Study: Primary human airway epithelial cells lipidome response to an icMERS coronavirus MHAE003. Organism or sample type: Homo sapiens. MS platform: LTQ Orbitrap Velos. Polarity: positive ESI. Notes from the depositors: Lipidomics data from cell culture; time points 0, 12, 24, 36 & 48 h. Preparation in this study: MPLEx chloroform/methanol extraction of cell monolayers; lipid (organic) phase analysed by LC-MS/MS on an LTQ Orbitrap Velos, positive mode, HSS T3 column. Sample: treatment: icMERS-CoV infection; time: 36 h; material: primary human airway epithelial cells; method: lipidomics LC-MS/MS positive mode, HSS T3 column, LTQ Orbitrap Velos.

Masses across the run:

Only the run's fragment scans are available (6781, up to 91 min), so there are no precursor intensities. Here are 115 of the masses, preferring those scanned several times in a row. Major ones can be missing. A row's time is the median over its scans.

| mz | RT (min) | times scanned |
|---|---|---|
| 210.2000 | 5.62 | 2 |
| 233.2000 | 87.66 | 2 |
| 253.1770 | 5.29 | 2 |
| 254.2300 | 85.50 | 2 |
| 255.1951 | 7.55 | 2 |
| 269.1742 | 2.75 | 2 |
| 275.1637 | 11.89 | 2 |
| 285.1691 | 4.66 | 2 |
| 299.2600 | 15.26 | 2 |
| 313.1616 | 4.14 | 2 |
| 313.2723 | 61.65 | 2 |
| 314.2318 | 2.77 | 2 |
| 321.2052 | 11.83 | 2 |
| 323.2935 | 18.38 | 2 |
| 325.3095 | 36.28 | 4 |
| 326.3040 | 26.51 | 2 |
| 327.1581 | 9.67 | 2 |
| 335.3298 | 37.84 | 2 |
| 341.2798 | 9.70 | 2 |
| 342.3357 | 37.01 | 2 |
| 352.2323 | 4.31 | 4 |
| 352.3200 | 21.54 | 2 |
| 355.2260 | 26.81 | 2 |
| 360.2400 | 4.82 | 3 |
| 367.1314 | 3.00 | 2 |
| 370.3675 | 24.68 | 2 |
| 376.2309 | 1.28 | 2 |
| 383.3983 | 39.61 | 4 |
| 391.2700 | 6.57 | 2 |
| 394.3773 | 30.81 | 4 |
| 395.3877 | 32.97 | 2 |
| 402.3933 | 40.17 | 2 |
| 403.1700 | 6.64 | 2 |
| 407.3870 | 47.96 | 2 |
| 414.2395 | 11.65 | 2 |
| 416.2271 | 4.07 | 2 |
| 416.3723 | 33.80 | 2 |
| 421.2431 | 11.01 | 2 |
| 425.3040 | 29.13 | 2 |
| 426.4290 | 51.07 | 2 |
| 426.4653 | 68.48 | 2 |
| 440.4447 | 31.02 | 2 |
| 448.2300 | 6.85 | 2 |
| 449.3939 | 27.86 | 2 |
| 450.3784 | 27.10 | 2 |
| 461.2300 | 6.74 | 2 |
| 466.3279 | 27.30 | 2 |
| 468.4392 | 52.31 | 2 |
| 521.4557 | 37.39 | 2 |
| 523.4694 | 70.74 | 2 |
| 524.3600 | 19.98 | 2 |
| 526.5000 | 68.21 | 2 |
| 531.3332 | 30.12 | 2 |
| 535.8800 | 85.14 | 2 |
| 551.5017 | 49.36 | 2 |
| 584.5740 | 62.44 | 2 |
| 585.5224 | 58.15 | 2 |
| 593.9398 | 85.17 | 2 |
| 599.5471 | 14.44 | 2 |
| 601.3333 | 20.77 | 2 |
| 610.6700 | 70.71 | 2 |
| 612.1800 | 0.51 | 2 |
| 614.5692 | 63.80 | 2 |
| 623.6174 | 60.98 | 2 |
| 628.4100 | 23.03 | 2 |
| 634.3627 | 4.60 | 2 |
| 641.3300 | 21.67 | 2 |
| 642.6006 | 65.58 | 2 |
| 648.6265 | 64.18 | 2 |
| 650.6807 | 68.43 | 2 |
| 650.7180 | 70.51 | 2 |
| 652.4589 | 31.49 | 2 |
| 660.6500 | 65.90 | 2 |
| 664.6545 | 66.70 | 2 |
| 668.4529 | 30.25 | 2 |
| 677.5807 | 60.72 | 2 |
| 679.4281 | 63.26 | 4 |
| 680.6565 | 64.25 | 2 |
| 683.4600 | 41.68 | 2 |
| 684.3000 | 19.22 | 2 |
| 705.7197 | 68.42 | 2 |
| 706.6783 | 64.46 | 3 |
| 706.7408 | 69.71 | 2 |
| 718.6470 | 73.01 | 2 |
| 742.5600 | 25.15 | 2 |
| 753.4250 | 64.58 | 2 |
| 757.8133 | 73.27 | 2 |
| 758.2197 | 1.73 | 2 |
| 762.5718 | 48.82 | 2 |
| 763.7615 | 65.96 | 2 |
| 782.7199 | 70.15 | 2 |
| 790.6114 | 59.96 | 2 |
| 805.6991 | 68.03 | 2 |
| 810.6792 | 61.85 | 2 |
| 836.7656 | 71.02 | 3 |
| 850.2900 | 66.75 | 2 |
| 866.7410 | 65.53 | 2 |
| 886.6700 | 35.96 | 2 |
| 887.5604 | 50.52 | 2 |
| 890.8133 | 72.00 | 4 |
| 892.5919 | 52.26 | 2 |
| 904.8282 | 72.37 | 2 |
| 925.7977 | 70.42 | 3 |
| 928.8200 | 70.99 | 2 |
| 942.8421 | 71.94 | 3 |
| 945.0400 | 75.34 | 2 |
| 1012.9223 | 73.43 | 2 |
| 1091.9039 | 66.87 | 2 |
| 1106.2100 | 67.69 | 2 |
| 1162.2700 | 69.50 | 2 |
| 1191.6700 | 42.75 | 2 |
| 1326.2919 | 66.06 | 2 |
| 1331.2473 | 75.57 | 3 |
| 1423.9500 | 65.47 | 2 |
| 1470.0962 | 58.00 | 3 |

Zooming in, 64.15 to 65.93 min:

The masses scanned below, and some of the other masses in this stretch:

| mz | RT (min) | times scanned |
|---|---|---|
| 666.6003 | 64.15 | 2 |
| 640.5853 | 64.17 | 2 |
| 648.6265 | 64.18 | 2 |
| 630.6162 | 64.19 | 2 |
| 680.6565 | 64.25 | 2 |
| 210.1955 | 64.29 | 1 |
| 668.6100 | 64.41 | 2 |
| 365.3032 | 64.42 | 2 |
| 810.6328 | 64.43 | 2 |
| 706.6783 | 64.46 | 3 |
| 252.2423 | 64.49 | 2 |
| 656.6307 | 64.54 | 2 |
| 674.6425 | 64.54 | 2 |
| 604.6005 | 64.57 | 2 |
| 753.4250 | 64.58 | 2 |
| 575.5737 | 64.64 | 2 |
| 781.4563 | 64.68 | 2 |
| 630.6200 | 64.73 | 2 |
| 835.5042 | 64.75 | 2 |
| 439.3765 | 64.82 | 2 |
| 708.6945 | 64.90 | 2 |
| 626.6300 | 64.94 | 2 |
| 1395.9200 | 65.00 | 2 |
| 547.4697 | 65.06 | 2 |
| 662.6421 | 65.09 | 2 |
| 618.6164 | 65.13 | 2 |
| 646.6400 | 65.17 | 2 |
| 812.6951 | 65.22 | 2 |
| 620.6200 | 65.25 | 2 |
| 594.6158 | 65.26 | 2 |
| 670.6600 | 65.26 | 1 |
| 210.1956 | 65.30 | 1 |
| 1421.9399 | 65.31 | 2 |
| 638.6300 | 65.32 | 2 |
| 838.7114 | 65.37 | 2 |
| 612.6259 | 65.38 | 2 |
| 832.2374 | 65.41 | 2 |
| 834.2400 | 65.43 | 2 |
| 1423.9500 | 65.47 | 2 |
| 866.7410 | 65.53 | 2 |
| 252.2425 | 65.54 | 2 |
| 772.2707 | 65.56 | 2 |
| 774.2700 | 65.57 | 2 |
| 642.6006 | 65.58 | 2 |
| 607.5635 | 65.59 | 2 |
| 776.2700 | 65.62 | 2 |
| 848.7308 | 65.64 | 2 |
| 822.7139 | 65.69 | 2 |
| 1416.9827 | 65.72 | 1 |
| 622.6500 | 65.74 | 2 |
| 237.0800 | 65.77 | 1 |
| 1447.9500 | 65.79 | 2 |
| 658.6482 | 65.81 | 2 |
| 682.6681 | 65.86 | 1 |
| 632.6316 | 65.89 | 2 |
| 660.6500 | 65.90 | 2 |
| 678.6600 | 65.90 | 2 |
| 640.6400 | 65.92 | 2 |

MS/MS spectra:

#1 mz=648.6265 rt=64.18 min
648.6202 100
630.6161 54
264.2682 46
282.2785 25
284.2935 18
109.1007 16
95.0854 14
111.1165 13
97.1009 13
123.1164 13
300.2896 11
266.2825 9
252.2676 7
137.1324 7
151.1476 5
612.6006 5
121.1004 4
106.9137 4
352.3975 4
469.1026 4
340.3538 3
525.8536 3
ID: The fragments point to ceramide: Cer 18:1;O2/24:1, C42H81NO3, [M+H]+.
Peaks: 95.0854 C7H11+ | 97.1009 C7H13+ | 109.1007 C8H13+ | 111.1165 C8H15+ | 121.1004 C9H13+ | 123.1164 C9H15+ | 137.1324 C10H17+ | 151.1476 C11H19+ | 252.2676 C17H34N+ | 264.2682 C18H34N+ | 266.2825 C18H36N+ | 282.2785 C18H36NO+ | 284.2935 C18H38NO+ | 300.2896 C18H38NO2+ | 630.6161 C42H80NO2+ | 648.6202 C42H82NO3+ precursor

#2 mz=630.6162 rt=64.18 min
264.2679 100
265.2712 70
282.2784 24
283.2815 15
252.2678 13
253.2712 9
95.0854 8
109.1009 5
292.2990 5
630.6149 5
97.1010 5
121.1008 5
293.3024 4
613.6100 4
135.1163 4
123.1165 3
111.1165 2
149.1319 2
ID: Elutes with scan 1, and together they fit one molecule, C42H81NO3, as [M+H]+ there and [M+H-H2O]+ here. So this ion is probably C42H80NO2+.
Peaks: 95.0854 C7H11+ | 97.1010 C7H13+ | 109.1009 C8H13+ | 121.1008 C9H13+ | 252.2678 C17H34N+ | 264.2679 C18H34N+ | 282.2784 C18H36NO+ | 292.2990 C20H38N+ | 630.6149 C42H80NO2+ precursor

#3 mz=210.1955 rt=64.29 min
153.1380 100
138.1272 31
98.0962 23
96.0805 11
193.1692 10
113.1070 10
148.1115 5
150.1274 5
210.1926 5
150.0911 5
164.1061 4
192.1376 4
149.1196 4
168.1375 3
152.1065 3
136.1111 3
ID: Likely formula C12H23N3 ([M+H]+, ion C12H24N3+). (p = 0.85).
Peaks: 96.0805 C6H10N+ | 98.0962 C6H12N+ | 113.1070 C6H13N2+ | 138.1272 C9H16N+ | 150.1274 C10H16N+ | 153.1380 C9H17N2+ | 193.1692 C12H21N2+

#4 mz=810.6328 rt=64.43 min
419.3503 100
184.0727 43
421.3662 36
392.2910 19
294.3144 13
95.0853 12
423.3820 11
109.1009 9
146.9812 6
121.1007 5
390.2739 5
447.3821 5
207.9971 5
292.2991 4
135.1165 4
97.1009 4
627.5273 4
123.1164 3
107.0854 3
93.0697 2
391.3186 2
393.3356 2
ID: Likely formula C47H88NO7P ([M+H]+, ion C47H89NO7P+). (p = 0.95). Likely class: Glycerophospholipids.
Peaks: 95.0853 C7H11+ | 109.1009 C8H13+ | 121.1007 C9H13+ | 135.1165 C10H15+ | 184.0727 C5H15NO4P+ | 292.2991 C20H38N+ | 294.3144 C20H40N+ | 390.2739 C20H41NO4P+ | 392.2910 C20H43NO4P+ | 419.3503 C27H47O3+ | 421.3662 C27H49O3+ | 423.3820 C27H51O3+ | 447.3821 C29H51O3+

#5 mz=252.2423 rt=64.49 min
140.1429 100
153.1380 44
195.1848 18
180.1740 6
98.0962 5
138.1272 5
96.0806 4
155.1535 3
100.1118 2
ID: Likely formula C15H29N3 ([M+H]+, ion C15H30N3+). (p = 0.98).
Peaks: 98.0962 C6H12N+ | 138.1272 C9H16N+ | 140.1429 C9H18N+ | 153.1380 C9H17N2+ | 180.1740 C12H22N+ | 195.1848 C12H23N2+

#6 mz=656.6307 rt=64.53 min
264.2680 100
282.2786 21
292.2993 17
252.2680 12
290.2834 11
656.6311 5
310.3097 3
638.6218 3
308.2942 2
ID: Cer 18:1;O2/26:2, C44H83NO3, [M+H-H2O]+; ceramide by its class-specific fragments.
Peaks: 252.2680 C17H34N+ | 264.2680 C18H34N+ | 282.2786 C18H36NO+ | 290.2834 C20H36N+ | 292.2993 C20H38N+ | 656.6311 C44H82NO2+ precursor

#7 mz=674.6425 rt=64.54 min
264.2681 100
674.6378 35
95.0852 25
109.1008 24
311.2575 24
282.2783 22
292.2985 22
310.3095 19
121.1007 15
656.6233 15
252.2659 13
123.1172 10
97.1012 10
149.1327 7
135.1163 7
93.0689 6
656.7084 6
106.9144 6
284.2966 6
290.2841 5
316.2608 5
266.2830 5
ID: Comes out with scan 6, and the two masses fit one molecule, C44H83NO3, as [M+H-H2O]+ there and [M+H]+ here. The fragments point to ceramide: Cer 18:1;O2/26:2, C44H83NO3, [M+H]+. Double-bond positions are not determined.
Peaks: 93.0689 C7H9+ | 95.0852 C7H11+ | 97.1012 C7H13+ | 109.1008 C8H13+ | 121.1007 C9H13+ | 123.1172 C9H15+ | 135.1163 C10H15+ | 149.1327 C11H17+ | 264.2681 C18H34N+ | 266.2830 C18H36N+ | 282.2783 C18H36NO+ | 290.2841 C20H36N+ | 292.2985 C20H38N+ | 310.3095 C20H40NO+ | 311.2575 C19H35O3+ | 316.2608 C21H34NO+ | 674.6378 C44H84NO3+ precursor

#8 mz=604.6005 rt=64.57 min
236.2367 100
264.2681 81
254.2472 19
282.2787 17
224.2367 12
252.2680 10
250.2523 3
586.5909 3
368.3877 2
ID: Lipid: Cer 40:1;O2 (C40H79NO3, [M+H-H2O]+).
Peaks: 224.2367 C15H30N+ | 236.2367 C16H30N+ | 252.2680 C17H34N+ | 254.2472 C16H32NO+ | 264.2681 C18H34N+ | 282.2787 C18H36NO+

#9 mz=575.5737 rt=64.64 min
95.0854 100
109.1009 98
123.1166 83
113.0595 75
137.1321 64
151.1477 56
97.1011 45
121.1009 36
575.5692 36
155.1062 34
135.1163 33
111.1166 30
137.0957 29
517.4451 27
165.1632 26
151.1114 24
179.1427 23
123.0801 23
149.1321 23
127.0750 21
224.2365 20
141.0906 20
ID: Best ion formula, uncertain: C39H75O2+. (p = 0.56).
Peaks: 95.0854 C7H11+ | 97.1011 C7H13+ | 109.1009 C8H13+ | 111.1166 C8H15+ | 113.0595 C6H9O2+ | 121.1009 C9H13+ | 123.0801 C8H11O+ | 123.1166 C9H15+ | 127.0750 C7H11O2+ | 135.1163 C10H15+ | 137.0957 C9H13O+ | 137.1321 C10H17+ | 141.0906 C8H13O2+ | 149.1321 C11H17+ | 151.1114 C10H15O+ | 151.1477 C11H19+ | 155.1062 C9H15O2+ | 165.1632 C12H21+ | 179.1427 C12H19O+ | 575.5692 C39H75O2+ precursor

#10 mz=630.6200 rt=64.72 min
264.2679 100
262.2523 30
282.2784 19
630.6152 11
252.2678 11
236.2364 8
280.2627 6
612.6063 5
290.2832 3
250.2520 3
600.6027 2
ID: Likely formula C42H81NO3 ([M+H-H2O]+, ion C42H80NO2+). (p = 0.98).
Peaks: 236.2364 C16H30N+ | 252.2678 C17H34N+ | 262.2523 C18H32N+ | 264.2679 C18H34N+ | 280.2627 C18H34NO+ | 282.2784 C18H36NO+ | 612.6063 C42H78NO+ | 630.6152 C42H80NO2+ precursor

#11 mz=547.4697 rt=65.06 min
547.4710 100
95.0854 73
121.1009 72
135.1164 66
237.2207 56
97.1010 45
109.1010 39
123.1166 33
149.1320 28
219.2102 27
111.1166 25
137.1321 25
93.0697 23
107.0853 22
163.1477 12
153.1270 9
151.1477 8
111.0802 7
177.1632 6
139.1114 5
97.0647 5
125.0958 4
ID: Ion formula C35H63O4+; adduct and structure open. (p = 0.97). Likely class: Glycerolipids.
Peaks: 93.0697 C7H9+ | 95.0854 C7H11+ | 97.0647 C6H9O+ | 97.1010 C7H13+ | 107.0853 C8H11+ | 109.1010 C8H13+ | 111.0802 C7H11O+ | 111.1166 C8H15+ | 121.1009 C9H13+ | 123.1166 C9H15+ | 125.0958 C8H13O+ | 135.1164 C10H15+ | 137.1321 C10H17+ | 139.1114 C9H15O+ | 149.1320 C11H17+ | 151.1477 C11H19+ | 153.1270 C10H17O+ | 163.1477 C12H19+ | 177.1632 C13H21+ | 219.2102 C16H27+ | 237.2207 C16H29O+ | 547.4710 C35H63O4+ precursor

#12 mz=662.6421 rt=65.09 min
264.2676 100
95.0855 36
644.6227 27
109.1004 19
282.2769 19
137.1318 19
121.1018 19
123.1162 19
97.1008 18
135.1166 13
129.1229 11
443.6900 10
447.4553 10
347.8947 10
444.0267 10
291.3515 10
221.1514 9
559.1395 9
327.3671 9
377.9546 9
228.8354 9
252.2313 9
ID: [M+H]+ of Cer 18:1;O2/25:1, C43H83NO3 (rule-based lipid annotation).
Peaks: 95.0855 C7H11+ | 97.1008 C7H13+ | 109.1004 C8H13+ | 121.1018 C9H13+ | 123.1162 C9H15+ | 135.1166 C10H15+ | 137.1318 C10H17+ | 252.2313 C16H30NO+ | 264.2676 C18H34N+ | 282.2769 C18H36NO+ | 447.4553 C31H59O+

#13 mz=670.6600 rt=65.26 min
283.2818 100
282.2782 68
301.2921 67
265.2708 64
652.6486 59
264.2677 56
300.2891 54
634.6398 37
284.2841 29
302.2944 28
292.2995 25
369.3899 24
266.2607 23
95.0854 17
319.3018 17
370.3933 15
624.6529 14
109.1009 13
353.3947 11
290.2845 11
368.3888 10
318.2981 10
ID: Precursor loses H2O to 652.6486, 2 H2O to 634.6398, CH2O2 to 624.6529. Fragments with one fitting formula: 109.1009 C8H13+, 95.0854 C7H11+.

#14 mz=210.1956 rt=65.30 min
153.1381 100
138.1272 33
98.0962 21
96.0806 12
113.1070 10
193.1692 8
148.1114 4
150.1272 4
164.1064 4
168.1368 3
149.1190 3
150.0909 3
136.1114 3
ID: Likely formula C12H23N3 ([M+H]+, ion C12H24N3+). (p = 0.85).
Peaks: 96.0806 C6H10N+ | 98.0962 C6H12N+ | 113.1070 C6H13N2+ | 138.1272 C9H16N+ | 150.1272 C10H16N+ | 153.1381 C9H17N2+ | 193.1692 C12H21N2+

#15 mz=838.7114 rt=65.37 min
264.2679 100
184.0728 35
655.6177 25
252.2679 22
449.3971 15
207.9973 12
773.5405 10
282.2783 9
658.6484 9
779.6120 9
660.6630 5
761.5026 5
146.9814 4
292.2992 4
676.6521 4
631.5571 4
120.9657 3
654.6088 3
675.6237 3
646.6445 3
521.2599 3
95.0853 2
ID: Fragments are those of a hexosylceramide. Mass fits HexCer 18:1;O2/26:1, C50H95NO8, as [M+H]+. Double-bond positions are not determined.
Peaks: 252.2679 C17H34N+ | 264.2679 C18H34N+ | 282.2783 C18H36NO+ | 449.3971 C29H53O3+ | 655.6177 C41H83O5+ | 658.6484 C44H84NO2+ | 660.6630 C44H86NO2+

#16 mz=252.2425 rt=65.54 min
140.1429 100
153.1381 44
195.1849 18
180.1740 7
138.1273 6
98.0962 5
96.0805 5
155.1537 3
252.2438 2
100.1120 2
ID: Likely formula C15H29N3 ([M+H]+, ion C15H30N3+). (p = 0.98).
Peaks: 96.0805 C6H10N+ | 98.0962 C6H12N+ | 138.1273 C9H16N+ | 140.1429 C9H18N+ | 153.1381 C9H17N2+ | 180.1740 C12H22N+ | 195.1849 C12H23N2+ | 252.2438 C15H30N3+ precursor

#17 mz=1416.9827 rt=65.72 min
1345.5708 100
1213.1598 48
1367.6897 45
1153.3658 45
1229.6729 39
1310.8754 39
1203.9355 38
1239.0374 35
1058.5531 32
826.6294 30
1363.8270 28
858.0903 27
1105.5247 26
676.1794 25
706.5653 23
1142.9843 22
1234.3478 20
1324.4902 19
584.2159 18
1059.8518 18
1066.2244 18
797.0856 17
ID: Best ion formula, uncertain: C77H144NO17P2+. Much of the strong signal is not assigned to this ion.

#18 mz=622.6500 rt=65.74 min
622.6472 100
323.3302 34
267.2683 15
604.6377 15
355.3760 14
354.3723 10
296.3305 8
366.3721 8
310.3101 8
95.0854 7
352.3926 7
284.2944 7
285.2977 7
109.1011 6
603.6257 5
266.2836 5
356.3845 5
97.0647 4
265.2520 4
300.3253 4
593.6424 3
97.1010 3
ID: Best ion formula, uncertain: C41H84NO2+. A better scan would help confirm this. (p = 0.75).
Peaks: 95.0854 C7H11+ | 97.0647 C6H9O+ | 97.1010 C7H13+ | 109.1011 C8H13+ | 265.2520 C18H33O+ | 266.2836 C18H36N+ | 267.2683 C18H35O+ | 284.2944 C18H38NO+ | 296.3305 C20H42N+ | 300.3253 C19H42NO+ | 310.3101 C20H40NO+ | 323.3302 C22H43O+ | 352.3926 C24H50N+ | 354.3723 C23H48NO+ | 366.3721 C24H48NO+ | 604.6377 C41H82NO+ | 622.6472 C41H84NO2+ precursor

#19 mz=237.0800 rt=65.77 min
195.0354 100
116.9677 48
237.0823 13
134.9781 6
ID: Likely inorganic or metal-containing ion. (p = 0.93)

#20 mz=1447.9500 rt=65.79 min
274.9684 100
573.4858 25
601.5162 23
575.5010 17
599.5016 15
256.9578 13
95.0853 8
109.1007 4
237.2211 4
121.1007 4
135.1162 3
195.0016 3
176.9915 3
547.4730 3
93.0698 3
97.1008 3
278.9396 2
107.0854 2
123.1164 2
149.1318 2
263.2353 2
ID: Best ion formula, uncertain: C79H142NaO17P2+. (p = 0.66).
Peaks: 95.0853 C7H11+ | 109.1007 C8H13+ | 256.9578 C3H8NaO8P2+ | 274.9684 C3H10NaO9P2+

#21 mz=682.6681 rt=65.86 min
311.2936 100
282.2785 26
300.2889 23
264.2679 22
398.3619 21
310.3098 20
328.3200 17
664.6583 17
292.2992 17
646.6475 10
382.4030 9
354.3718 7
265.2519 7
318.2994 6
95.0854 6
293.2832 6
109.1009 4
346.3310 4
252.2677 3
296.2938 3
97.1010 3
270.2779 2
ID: Likely formula C43H87NO4 ([M+H]+, ion C43H88NO4+). (p = 1.00). Likely class: Sphingolipids.
Peaks: 95.0854 C7H11+ | 109.1009 C8H13+ | 264.2679 C18H34N+ | 265.2519 C18H33O+ | 282.2785 C18H36NO+ | 292.2992 C20H38N+ | 293.2832 C20H37O+ | 300.2889 C18H38NO2+ | 310.3098 C20H40NO+ | 311.2936 C20H39O2+ | 318.2994 C18H40NO3+ | 328.3200 C20H42NO2+ | 346.3310 C20H44NO3+ | 354.3718 C23H48NO+ | 382.4030 C25H52NO+ | 398.3619 C24H48NO3+ | 646.6475 C43H84NO2+ | 664.6583 C43H86NO3+

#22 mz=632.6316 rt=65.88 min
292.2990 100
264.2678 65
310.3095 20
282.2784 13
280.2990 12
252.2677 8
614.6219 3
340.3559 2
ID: Level 3: Cer 42:1;O2 | C42H83NO3 | [M+H-H2O]+.
Peaks: 252.2677 C17H34N+ | 264.2678 C18H34N+ | 280.2990 C19H38N+ | 282.2784 C18H36NO+ | 292.2990 C20H38N+ | 310.3095 C20H40NO+

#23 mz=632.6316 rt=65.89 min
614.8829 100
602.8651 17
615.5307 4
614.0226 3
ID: Ion formula C42H82NO2+; adduct and structure open. A better scan would help confirm this. Much of the strong signal is not assigned to this ion.

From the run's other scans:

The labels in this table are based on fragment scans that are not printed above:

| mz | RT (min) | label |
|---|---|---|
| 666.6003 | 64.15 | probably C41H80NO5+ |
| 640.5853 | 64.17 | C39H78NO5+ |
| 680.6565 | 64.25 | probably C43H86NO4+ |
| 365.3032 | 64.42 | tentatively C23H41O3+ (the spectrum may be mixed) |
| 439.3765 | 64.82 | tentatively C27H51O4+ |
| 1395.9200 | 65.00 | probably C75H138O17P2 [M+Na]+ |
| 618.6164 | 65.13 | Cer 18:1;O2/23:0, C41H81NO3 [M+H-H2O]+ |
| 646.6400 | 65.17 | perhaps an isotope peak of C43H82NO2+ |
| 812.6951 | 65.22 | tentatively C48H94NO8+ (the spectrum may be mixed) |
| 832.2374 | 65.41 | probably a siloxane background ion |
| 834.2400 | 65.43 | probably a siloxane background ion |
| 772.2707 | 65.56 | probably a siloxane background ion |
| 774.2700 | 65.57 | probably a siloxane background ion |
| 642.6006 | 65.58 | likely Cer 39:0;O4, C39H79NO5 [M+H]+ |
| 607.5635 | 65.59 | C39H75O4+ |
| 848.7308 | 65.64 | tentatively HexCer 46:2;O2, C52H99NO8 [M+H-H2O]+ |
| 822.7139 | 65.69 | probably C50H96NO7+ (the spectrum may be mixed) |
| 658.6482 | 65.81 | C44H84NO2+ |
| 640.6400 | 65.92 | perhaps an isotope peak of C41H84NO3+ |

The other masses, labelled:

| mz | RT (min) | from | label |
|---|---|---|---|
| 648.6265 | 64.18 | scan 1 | Cer 18:1;O2/24:1, C42H81NO3 [M+H]+ |
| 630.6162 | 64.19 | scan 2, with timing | probably [M+H-H2O]+ of the molecule that gives 648.6265 (Cer 18:1;O2/24:1) |
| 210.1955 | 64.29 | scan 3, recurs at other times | probably C12H23N3 [M+H]+ (perhaps background, or a peak's tail) |
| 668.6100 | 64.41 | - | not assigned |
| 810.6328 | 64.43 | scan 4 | probably C47H88NO7P [M+H]+ |
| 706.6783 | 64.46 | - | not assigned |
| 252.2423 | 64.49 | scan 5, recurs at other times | probably C15H29N3 [M+H]+ (perhaps background, or a peak's tail) |
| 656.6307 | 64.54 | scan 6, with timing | probably [M+H-H2O]+ of the molecule that gives 674.6425 (Cer 18:1;O2/26:2) |
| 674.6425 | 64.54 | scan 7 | Cer 18:1;O2/26:2, C44H83NO3 [M+H]+ |
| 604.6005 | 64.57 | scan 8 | Cer 40:1;O2, C40H79NO3 [M+H-H2O]+ |
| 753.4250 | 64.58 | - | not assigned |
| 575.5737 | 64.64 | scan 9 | tentatively C39H75O2+ |
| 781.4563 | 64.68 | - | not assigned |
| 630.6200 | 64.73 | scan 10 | probably C42H81NO3 [M+H-H2O]+ |
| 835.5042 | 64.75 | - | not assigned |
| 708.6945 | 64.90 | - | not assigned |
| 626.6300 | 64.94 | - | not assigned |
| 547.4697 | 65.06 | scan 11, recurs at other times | C35H63O4+ (perhaps background, or a peak's tail) |
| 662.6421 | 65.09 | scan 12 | Cer 18:1;O2/25:1, C43H83NO3 [M+H]+ |
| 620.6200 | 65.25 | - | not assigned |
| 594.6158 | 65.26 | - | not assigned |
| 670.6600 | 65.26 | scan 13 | not assigned |
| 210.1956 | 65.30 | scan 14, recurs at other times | probably C12H23N3 [M+H]+ (perhaps background, or a peak's tail) |
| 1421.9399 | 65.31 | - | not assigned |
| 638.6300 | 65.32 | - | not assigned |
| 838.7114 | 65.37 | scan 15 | HexCer 18:1;O2/26:1, C50H95NO8 [M+H]+ |
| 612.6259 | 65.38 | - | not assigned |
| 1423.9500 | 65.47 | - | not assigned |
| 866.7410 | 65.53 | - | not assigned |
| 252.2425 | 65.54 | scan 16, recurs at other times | probably C15H29N3 [M+H]+ (perhaps background, or a peak's tail) |
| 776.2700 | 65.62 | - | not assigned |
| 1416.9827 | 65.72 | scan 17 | tentatively C77H144NO17P2+ (the spectrum may be mixed) |
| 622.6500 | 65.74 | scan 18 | tentatively C41H84NO2+ |
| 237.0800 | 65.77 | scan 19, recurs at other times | probably an inorganic or metal-containing ion (perhaps background, or a peak's tail) |
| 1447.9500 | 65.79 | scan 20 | tentatively C79H142NaO17P2+ |
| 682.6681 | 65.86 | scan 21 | probably C43H87NO4 [M+H]+ |
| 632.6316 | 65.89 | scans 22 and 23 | Cer 42:1;O2, C42H83NO3 [M+H-H2O]+ |
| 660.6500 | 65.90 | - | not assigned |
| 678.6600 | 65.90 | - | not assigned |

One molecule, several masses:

- At 64.18 min, 2 masses probably come from one molecule, Cer 18:1;O2/24:1 (C42H81NO3): 648.6265 [M+H]+ and 630.6162 [M+H-H2O]+.
- At 64.54 min, 2 masses probably come from one molecule, Cer 18:1;O2/26:2 (C44H83NO3): 674.6425 [M+H]+ and 656.6307 [M+H-H2O]+.